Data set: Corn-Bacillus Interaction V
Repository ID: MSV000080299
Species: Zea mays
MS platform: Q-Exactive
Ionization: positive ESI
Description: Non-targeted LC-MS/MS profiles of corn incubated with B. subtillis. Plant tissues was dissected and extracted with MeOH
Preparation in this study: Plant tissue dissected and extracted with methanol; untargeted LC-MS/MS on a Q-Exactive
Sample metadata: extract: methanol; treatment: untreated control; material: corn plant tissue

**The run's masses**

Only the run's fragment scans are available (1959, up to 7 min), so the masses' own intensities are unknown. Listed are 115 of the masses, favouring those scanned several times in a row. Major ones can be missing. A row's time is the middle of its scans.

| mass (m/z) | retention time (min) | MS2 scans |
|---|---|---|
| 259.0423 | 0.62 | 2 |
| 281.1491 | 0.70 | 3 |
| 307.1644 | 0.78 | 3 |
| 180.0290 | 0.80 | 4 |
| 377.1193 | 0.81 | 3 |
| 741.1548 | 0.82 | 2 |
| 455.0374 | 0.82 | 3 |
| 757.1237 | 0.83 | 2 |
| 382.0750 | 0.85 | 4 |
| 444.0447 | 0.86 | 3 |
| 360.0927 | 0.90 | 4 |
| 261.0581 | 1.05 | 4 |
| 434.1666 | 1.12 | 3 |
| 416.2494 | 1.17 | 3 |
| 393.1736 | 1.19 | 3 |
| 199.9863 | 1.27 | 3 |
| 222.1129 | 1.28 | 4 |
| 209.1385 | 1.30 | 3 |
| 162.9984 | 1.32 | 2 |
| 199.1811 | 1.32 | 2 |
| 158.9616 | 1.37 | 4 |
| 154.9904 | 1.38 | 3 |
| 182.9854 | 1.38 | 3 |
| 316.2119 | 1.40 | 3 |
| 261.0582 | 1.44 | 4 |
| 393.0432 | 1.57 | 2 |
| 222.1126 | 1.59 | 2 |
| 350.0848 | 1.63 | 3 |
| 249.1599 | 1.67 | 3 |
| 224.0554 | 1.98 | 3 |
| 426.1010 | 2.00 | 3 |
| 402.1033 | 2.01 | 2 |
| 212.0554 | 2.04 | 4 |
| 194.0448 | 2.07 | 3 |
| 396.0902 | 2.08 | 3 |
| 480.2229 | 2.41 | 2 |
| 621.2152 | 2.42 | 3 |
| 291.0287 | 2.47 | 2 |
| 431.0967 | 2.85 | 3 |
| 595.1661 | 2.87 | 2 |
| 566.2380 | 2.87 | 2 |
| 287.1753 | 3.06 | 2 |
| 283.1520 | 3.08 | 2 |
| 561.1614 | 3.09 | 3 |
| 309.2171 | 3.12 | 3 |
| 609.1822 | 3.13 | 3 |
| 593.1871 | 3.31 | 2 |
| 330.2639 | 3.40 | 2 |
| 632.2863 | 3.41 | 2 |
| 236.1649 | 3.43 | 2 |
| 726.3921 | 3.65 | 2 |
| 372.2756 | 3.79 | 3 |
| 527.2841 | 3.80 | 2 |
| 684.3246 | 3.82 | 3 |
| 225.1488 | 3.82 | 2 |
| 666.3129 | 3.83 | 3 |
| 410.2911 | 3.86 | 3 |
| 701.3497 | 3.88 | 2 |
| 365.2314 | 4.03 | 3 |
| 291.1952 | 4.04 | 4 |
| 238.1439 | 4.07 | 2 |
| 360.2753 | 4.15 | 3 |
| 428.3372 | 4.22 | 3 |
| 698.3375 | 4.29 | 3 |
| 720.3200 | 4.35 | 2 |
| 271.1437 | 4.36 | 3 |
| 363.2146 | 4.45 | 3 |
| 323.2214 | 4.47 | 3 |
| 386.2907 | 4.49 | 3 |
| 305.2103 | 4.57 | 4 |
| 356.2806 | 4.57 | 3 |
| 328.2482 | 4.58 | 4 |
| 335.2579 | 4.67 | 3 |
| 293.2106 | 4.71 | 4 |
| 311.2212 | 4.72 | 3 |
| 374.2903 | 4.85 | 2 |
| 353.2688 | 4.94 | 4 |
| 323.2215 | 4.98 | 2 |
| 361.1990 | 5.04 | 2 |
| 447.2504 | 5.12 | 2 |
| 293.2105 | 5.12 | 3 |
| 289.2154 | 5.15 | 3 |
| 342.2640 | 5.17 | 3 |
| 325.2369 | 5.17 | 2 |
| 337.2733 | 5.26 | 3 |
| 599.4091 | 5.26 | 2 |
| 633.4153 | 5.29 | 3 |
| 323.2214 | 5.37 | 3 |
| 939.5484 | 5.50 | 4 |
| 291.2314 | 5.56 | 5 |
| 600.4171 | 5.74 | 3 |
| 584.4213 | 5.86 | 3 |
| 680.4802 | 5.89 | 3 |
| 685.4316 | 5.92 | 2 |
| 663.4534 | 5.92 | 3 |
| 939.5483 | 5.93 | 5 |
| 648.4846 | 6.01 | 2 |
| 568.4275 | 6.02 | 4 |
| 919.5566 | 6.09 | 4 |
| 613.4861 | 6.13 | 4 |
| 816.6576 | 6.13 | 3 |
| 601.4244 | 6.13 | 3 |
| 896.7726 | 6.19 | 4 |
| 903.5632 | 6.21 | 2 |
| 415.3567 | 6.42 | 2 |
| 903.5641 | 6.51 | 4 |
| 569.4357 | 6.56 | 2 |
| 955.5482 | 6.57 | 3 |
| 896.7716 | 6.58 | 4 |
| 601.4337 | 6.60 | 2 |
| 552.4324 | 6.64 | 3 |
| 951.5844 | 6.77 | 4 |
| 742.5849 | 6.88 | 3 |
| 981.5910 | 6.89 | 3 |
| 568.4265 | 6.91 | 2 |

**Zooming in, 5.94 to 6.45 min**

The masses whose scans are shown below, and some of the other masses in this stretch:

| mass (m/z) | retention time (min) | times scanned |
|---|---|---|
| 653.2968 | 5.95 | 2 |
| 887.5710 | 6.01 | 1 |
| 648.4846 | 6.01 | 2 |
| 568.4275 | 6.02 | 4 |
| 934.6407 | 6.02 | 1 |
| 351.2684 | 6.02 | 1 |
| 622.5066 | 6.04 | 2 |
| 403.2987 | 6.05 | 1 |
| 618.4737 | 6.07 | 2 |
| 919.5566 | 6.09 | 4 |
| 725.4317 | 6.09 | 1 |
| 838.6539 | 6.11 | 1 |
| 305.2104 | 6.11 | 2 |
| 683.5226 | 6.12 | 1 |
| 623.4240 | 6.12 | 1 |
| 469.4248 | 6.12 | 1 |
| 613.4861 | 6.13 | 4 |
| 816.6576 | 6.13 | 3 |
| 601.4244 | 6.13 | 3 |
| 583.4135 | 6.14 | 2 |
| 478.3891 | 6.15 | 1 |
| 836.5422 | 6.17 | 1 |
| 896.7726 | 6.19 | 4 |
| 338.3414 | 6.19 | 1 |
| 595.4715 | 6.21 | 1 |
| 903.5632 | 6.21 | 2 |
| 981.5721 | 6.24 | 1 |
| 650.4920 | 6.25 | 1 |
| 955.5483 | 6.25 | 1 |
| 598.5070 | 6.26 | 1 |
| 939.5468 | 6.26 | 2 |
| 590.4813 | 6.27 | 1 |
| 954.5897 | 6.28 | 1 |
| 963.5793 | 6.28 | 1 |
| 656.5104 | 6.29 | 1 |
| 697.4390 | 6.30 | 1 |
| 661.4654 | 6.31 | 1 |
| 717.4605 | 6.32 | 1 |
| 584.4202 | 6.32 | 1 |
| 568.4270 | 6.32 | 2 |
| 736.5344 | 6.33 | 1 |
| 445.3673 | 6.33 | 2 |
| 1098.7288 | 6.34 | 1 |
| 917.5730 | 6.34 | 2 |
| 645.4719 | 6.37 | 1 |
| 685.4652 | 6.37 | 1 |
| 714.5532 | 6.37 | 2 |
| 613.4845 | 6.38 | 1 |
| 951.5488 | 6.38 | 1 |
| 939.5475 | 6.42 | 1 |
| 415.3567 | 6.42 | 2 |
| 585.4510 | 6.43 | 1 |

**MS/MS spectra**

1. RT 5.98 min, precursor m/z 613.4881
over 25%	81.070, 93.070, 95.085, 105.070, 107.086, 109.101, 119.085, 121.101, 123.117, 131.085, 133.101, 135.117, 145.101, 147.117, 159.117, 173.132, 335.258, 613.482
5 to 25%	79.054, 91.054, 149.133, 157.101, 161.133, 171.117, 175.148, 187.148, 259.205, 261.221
Small ions: 173.132 C13H17+, 171.117 C13H15+, 161.133 C12H17+, 159.117 C12H15+, 157.101 C12H13+, 149.133 C11H17+, 147.117 C11H15+, 145.101 C11H13+, 135.117 C10H15+, 131.085 C10H11+, 123.117 C9H15+, 119.085 C9H11+, 109.101 C8H13+, 107.086 C8H11+, 105.070 C8H9+, 95.085 C7H11+, 93.070 C7H9+, 91.054 C7H7+, 81.070 C6H9+, 79.054 C6H7+. Often a marker: 91.054 (benzyl or tropylium); isomers are possible.

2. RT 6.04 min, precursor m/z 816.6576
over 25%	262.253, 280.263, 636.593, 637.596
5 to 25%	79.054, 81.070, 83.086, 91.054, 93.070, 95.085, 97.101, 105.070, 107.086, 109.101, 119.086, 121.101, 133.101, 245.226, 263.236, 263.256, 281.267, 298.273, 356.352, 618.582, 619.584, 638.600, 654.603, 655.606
C46H90NO10+; most likely C46H89NO10 as [M+H]+. No structure assigned. (p = 0.85).
Fragment ions: m/z 79.054 C6H7+; m/z 81.070 C6H9+; m/z 83.086 C6H11+; m/z 91.054 C7H7+; m/z 93.070 C7H9+; m/z 95.085 C7H11+; m/z 97.101 C7H13+; m/z 105.070 C8H9+; m/z 107.086 C8H11+; m/z 109.101 C8H13+; m/z 119.086 C9H11+; m/z 245.226 C18H29+; m/z 262.253 C18H32N+; m/z 280.263 C18H34NO+; m/z 298.273 C18H36NO2+; m/z 356.352 C22H46NO2+; m/z 618.582 C40H76NO3+ loss of C6H14O7; m/z 636.593 C40H78NO4+ loss of C6H12O6; m/z 654.603 C40H80NO5+ loss of C6H10O5

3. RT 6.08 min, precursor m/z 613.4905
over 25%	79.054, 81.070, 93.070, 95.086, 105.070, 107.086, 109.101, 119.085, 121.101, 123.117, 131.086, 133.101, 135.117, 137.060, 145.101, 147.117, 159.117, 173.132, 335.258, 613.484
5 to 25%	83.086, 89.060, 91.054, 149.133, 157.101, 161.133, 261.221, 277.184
Small ions: 173.132 C13H17+, 161.133 C12H17+, 159.117 C12H15+, 157.101 C12H13+, 149.133 C11H17+, 147.117 C11H15+, 145.101 C11H13+, 135.117 C10H15+, 131.086 C10H11+, 123.117 C9H15+, 119.085 C9H11+, 109.101 C8H13+, 107.086 C8H11+, 105.070 C8H9+, 95.086 C7H11+, 93.070 C7H9+, 91.054 C7H7+, 89.060 C4H9O2+, 83.086 C6H11+, 81.070 C6H9+, 79.054 C6H7+. Often a marker: 91.054 (benzyl or tropylium), 89.060 (polyethylene glycol unit); isomers are possible.

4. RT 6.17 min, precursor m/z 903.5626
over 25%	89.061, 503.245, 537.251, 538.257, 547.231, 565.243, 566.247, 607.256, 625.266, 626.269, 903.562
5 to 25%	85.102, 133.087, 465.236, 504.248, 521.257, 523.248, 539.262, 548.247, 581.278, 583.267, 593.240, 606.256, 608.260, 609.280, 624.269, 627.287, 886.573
Tentative composition C55H75N4O7+. This spectrum alone may not be enough to confirm it. (p = 0.65).
Candidates for C55H74N4O7 [M+H]+, with the chance of each: 0.13 C=Cc1c(C)c2cc3nc(c4c5nc(cc6[nH]c(cc1[nH]2)c(C)c6CC)C(C)=C5C(=O)OC4(O)C(=O)OC)C(CCC(=O)OCC=C(C)CCCC(C)CCCC(C)CCCC(C)C)C3C; 0.04 C=Cc1c(C)c2cc3nc(c4c5[nH]c(cc6nc(cc1[nH]2)C(CO)=C6CC)c(C)c5C(=O)C4(O)C(=O)OC)C(CCC(=O)OCC=C(C)CCCC(C)CCCC(C)CCCC(C)C)C3C (in silico); 0.83 other
Fragment ions: m/z 85.102 C6H13+; m/z 465.236 C22H33N4O7+; m/z 523.248 C34H35O5+; m/z 537.251 C32H33N4O4+; m/z 547.231 C30H33N3O7+•; m/z 565.243 C33H33N4O5+; m/z 593.240 C34H33N4O6+; m/z 607.256 C35H35N4O6+; m/z 624.269 C36H38N3O7+; m/z 625.266 C35H37N4O7+; m/z 903.562 C55H75N4O7+ (precursor)

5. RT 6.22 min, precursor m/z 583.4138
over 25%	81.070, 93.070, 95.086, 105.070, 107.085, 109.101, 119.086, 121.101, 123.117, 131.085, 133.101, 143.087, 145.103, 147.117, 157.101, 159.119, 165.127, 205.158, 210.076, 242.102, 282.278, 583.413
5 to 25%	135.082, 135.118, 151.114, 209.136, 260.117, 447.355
Tentative composition C40H55O3+. This ion alone may not settle the call. (p = 0.80).
Fragment ions: m/z 81.070 C6H9+; m/z 93.070 C7H9+; m/z 95.086 C7H11+; m/z 105.070 C8H9+; m/z 107.085 C8H11+; m/z 109.101 C8H13+; m/z 119.086 C9H11+; m/z 123.117 C9H15+; m/z 131.085 C10H11+; m/z 147.117 C11H15+; m/z 157.101 C12H13+; m/z 165.127 C11H17O+; m/z 205.158 C14H21O+; m/z 583.413 C40H55O3+ (precursor)

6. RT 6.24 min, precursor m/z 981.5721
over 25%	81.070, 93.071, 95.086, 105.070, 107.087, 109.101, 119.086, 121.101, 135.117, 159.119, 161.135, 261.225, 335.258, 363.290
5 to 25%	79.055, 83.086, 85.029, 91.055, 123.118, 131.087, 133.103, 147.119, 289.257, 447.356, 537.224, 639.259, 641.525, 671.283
Small ions: 135.117 C10H15+, 119.086 C9H11+, 109.101 C8H13+, 105.070 C8H9+, 95.086 C7H11+, 81.070 C6H9+.

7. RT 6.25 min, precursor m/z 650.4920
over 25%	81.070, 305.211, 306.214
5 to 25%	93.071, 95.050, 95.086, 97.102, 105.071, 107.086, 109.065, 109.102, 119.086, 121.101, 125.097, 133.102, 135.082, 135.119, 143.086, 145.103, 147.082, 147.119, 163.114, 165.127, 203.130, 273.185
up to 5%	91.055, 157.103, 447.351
Small ions: 165.127 C11H17O+, 143.086 C11H11+, 119.086 C9H11+, 109.065 C7H9O+, 107.086 C8H11+, 97.102 C7H13+, 95.086 C7H11+, 81.070 C6H9+.

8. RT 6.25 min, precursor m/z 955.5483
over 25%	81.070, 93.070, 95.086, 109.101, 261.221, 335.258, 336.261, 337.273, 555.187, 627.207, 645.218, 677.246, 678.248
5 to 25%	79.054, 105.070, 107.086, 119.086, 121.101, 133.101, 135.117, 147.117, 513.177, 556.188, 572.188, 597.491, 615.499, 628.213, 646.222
Small ions: 147.117 C11H15+, 135.117 C10H15+, 119.086 C9H11+, 109.101 C8H13+, 107.086 C8H11+, 105.070 C8H9+, 95.086 C7H11+, 93.070 C7H9+, 81.070 C6H9+, 79.054 C6H7+.

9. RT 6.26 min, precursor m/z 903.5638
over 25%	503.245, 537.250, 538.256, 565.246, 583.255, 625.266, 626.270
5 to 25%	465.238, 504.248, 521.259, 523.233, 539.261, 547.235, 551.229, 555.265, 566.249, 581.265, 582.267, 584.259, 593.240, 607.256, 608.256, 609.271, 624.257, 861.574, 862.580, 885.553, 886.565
Tentative composition C55H75N4O7+. (p = 0.54).
Candidates for C55H74N4O7 [M+H]+, with the chance of each: 0.26 C=Cc1c(C)c2cc3nc(c4c5nc(cc6[nH]c(cc1[nH]2)c(C)c6CC)C(C)=C5C(=O)OC4(O)C(=O)OC)C(CCC(=O)OCC=C(C)CCCC(C)CCCC(C)CCCC(C)C)C3C; 0.13 CCC1=C(C)C2=NC1=CC1=C(C)C3=C(O)C(O)(C(=O)OC)C(=C4NC(=CC5=NC(=C2)C(C(C)=O)=C5C)C(C)C4CCC(=O)OCC=C(C)CCCC(C)CCCC(C)CCCC(C)C)C3=N1; 0.61 other
Fragment ions: m/z 465.238 C27H33N2O5+; m/z 523.233 C31H31N4O4+; m/z 537.250 C32H33N4O4+; m/z 538.256 C29H36N3O7+; m/z 547.235 C33H31N4O4+; m/z 551.229 C32H31N4O5+; m/z 555.265 C37H35N2O3+; m/z 565.246 C33H33N4O5+; m/z 581.265 C35H37N2O6+; m/z 583.255 C33H35N4O6+; m/z 593.240 C34H33N4O6+; m/z 607.256 C35H35N4O6+; m/z 609.271 C35H37N4O6+; m/z 624.257 C35H36N4O7+•; m/z 625.266 C35H37N4O7+; m/z 885.553 C55H73N4O6+ loss of H2O

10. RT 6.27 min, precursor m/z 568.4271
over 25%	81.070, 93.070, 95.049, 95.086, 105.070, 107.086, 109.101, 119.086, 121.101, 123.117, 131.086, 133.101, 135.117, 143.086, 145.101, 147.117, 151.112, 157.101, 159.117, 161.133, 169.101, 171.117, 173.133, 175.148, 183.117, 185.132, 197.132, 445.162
Small ions: 173.133 C13H17+, 171.117 C13H15+, 169.101 C13H13+, 161.133 C12H17+, 159.117 C12H15+, 157.101 C12H13+, 151.112 C10H15O+, 147.117 C11H15+, 145.101 C11H13+, 143.086 C11H11+, 135.117 C10H15+, 131.086 C10H11+, 123.117 C9H15+, 119.086 C9H11+, 109.101 C8H13+, 107.086 C8H11+, 105.070 C8H9+, 95.086 C7H11+, 95.049 C6H7O+, 93.070 C7H9+, 81.070 C6H9+. Tentative formulas, best first: C36H59NO2P+ 0.13.

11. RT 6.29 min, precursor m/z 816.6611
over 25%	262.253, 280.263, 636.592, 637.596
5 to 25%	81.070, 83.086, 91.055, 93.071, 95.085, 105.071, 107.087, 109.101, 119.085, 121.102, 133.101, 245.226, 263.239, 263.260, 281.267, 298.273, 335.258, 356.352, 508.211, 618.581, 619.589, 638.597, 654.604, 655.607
C46H90NO10+; most likely C46H89NO10 as [M+H]+. No structure assigned. (p = 0.85).
Fragment ions: m/z 81.070 C6H9+; m/z 83.086 C6H11+; m/z 91.055 C7H7+; m/z 93.071 C7H9+; m/z 95.085 C7H11+; m/z 109.101 C8H13+; m/z 119.085 C9H11+; m/z 245.226 C18H29+; m/z 262.253 C18H32N+; m/z 280.263 C18H34NO+; m/z 298.273 C18H36NO2+; m/z 335.258 C21H35O3+; m/z 356.352 C22H46NO2+; m/z 618.581 C40H76NO3+ loss of C6H14O7; m/z 636.592 C40H78NO4+ loss of C6H12O6; m/z 654.604 C40H80NO5+ loss of C6H10O5

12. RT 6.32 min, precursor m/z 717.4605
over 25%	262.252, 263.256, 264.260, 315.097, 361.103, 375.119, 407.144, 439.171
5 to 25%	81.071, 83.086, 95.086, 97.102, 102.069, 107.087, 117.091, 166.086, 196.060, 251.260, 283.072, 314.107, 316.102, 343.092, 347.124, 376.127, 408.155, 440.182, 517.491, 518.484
Small ions: 117.091 C6H13O2+.

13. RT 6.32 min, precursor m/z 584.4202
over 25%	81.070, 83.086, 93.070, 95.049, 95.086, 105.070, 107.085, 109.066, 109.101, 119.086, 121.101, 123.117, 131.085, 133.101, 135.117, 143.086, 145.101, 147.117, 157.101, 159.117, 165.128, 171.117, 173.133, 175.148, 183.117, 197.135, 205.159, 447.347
Small ions: 173.133 C13H17+, 171.117 C13H15+, 165.128 C11H17O+, 159.117 C12H15+, 157.101 C12H13+, 147.117 C11H15+, 145.101 C11H13+, 143.086 C11H11+, 135.117 C10H15+, 131.085 C10H11+, 123.117 C9H15+, 119.086 C9H11+, 109.101 C8H13+, 107.085 C8H11+, 105.070 C8H9+, 95.086 C7H11+, 95.049 C6H7O+, 93.070 C7H9+, 83.086 C6H11+, 81.070 C6H9+. Tentative formulas, best first: C38H54N3O2+ 0.17.

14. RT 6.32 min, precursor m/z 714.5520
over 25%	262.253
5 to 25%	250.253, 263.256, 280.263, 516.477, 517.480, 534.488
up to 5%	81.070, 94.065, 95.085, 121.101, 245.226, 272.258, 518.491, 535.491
Tentatively the lipid HexCer 34:2;O3 (C40H75NO9, [M+H]+). (p = 0.52).
Fragment ions: m/z 81.070 C6H9+; m/z 94.065 C6H8N+; m/z 95.085 C7H11+; m/z 245.226 C18H29+; m/z 250.253 C17H32N+; m/z 262.253 C18H32N+; m/z 272.258 C16H34NO2+; m/z 280.263 C18H34NO+; m/z 516.477 C34H62NO2+ loss of C6H14O7; m/z 518.491 C34H64NO2+ loss of C6H12O7; m/z 534.488 C34H64NO3+ loss of C6H12O6

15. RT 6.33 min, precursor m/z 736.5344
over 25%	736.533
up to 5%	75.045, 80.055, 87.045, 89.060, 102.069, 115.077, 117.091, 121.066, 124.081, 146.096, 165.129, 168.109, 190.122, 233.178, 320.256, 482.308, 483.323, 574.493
Comes out with scan 14, and together they fit one molecule, C40H75NO9, as [M+H]+ there and [M+Na]+ here. Tentatively the lipid HexCer 34:2;O3 (C40H75NO9, [M+Na]+). (p = 0.78).
Fragment ions: m/z 75.045 C3H7O2+; m/z 87.045 C4H7O2+; m/z 117.091 C6H13O2+; m/z 146.096 C10H12N+; m/z 190.122 C12H16NO+; m/z 233.178 C15H23NO+•; m/z 320.256 C18H35NNaO2+; m/z 482.308 C24H45NNaO7+; m/z 736.533 C40H75NNaO9+ (precursor)

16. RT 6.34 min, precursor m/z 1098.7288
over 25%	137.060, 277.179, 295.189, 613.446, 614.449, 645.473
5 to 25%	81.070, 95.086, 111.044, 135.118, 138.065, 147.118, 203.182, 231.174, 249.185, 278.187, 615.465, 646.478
Small ions: 111.044 C6H7O2+, 81.070 C6H9+.

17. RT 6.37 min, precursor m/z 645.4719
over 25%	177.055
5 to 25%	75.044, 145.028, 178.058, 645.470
Tentative composition C39H65O7+. This scan alone may not settle the call. (p = 0.85).
Fragment ions: m/z 75.044 C3H7O2+; m/z 145.028 C9H5O2+; m/z 177.055 C10H9O3+; m/z 645.470 C39H65O7+ (precursor)

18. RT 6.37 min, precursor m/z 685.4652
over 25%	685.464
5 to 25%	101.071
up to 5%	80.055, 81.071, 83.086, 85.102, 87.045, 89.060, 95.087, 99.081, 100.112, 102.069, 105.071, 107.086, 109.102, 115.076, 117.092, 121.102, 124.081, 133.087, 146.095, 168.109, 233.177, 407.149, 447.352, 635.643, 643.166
Small ions: 101.071 C4H9N2O+, 100.112 C6H14N+, 83.086 C6H11+.

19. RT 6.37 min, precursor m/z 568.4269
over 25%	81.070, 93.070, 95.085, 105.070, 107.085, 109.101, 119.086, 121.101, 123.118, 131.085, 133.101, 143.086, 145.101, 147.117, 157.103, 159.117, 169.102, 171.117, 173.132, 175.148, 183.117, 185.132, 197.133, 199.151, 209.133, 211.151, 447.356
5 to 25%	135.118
Small ions: 173.132 C13H17+, 171.117 C13H15+, 169.102 C13H13+, 159.117 C12H15+, 147.117 C11H15+, 145.101 C11H13+, 143.086 C11H11+, 131.085 C10H11+, 119.086 C9H11+, 109.101 C8H13+, 107.085 C8H11+, 105.070 C8H9+, 95.085 C7H11+, 93.070 C7H9+, 81.070 C6H9+.

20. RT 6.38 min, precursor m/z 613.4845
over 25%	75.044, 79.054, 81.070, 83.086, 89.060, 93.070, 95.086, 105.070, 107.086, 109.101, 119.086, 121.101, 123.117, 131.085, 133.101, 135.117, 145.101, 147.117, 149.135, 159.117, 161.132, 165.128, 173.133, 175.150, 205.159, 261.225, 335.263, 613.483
C39H65O5+; most likely C39H64O5 as [M+H]+. No structure assigned. (p = 0.88). Likely class: Glycerolipids.
Fragment ions: m/z 75.044 C3H7O2+; m/z 79.054 C6H7+; m/z 81.070 C6H9+; m/z 83.086 C6H11+; m/z 93.070 C7H9+; m/z 95.086 C7H11+; m/z 105.070 C8H9+; m/z 107.086 C8H11+; m/z 109.101 C8H13+; m/z 119.086 C9H11+; m/z 123.117 C9H15+; m/z 131.085 C10H11+; m/z 135.117 C10H15+; m/z 145.101 C11H13+; m/z 147.117 C11H15+; m/z 159.117 C12H15+; m/z 161.132 C12H17+; m/z 165.128 C11H17O+; m/z 173.133 C13H17+; m/z 205.159 C14H21O+; m/z 613.483 C39H65O5+ (precursor)

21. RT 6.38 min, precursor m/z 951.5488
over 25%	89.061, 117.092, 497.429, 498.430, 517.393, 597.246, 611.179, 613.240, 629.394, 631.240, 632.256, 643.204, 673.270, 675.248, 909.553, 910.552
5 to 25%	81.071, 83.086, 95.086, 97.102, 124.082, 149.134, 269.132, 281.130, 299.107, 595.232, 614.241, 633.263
Small ions: 97.102 C7H13+, 95.086 C7H11+, 83.086 C6H11+, 81.071 C6H9+.

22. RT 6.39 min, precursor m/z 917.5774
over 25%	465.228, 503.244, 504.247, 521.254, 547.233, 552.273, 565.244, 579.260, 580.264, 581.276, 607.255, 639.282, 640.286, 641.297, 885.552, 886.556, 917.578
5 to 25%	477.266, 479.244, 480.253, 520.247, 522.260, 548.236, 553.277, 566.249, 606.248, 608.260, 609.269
Mass differences fit CH4O to 885.552.

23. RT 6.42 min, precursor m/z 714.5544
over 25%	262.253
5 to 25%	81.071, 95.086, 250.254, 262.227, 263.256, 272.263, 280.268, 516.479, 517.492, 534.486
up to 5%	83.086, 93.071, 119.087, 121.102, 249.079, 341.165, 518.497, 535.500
Tentatively the lipid HexCer 34:2;O3 (C40H75NO9, [M+H]+). This scan alone may not settle the call. (p = 0.90).
Fragment ions: m/z 81.071 C6H9+; m/z 83.086 C6H11+; m/z 93.071 C7H9+; m/z 95.086 C7H11+; m/z 250.254 C17H32N+; m/z 262.253 C18H32N+; m/z 516.479 C34H62NO2+ loss of C6H14O7; m/z 534.486 C34H64NO3+ loss of C6H12O6

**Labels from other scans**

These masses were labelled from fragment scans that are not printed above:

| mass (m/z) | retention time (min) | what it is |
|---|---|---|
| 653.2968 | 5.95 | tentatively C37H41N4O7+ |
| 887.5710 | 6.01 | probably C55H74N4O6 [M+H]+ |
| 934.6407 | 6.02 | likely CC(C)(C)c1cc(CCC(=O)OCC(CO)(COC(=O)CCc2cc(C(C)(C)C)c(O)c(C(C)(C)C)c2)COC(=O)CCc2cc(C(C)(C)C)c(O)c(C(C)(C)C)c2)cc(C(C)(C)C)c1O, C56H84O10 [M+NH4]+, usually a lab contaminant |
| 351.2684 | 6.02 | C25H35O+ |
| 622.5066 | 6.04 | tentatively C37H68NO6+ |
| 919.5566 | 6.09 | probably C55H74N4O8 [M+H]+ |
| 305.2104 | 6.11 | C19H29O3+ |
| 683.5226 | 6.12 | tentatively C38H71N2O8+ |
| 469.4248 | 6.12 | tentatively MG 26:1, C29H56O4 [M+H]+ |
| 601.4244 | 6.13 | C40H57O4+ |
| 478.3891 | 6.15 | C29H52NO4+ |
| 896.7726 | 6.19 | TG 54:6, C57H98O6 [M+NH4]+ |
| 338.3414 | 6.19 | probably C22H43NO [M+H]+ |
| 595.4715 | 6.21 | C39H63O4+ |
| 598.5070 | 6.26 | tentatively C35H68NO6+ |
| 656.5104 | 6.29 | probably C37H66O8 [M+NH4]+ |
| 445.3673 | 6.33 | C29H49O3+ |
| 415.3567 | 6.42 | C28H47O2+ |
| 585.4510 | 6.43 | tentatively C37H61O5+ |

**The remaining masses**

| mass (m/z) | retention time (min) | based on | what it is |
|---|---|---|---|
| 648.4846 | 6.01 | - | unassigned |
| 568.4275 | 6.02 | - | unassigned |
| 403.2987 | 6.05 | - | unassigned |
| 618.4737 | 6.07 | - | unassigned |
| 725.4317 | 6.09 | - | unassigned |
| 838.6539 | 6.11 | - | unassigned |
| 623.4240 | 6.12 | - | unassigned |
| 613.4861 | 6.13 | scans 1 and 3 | unassigned |
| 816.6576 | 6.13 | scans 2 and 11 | probably C46H89NO10 [M+H]+ |
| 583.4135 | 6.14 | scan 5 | tentatively C40H55O3+ |
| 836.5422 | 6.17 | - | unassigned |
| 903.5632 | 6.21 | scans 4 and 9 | tentatively C55H75N4O7+ |
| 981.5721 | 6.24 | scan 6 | unassigned |
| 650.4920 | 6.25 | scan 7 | unassigned |
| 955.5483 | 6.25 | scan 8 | unassigned |
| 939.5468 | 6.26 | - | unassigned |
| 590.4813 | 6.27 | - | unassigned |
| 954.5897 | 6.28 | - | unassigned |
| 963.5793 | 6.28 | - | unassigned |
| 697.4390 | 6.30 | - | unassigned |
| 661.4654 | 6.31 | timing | probably [M+Na]+ of the molecule that gives 656.5104 (C37H66O8) |
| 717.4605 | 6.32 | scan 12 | unassigned |
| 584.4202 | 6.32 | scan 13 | unassigned |
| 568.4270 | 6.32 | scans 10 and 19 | unassigned |
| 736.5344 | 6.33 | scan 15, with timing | probably [M+Na]+ of the molecule that gives 714.5532 (tentatively HexCer 34:2;O3) |
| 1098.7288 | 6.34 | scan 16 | unassigned |
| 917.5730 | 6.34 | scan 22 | unassigned |
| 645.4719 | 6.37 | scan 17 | tentatively C39H65O7+ |
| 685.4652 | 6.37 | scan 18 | unassigned |
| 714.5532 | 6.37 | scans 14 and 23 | tentatively HexCer 34:2;O3, C40H75NO9 [M+H]+ |
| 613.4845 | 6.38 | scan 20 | probably C39H64O5 [M+H]+ |
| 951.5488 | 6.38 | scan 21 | unassigned |
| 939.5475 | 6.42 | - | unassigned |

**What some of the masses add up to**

- At 6.29 min, 2 masses probably come from one molecule, C37H66O8: 656.5104 [M+NH4]+ and 661.4654 [M+Na]+.
- At 6.37 min, 2 masses probably come from one molecule, tentatively HexCer 34:2;O3 (C40H75NO9): 714.5532 [M+H]+ and 736.5344 [M+Na]+.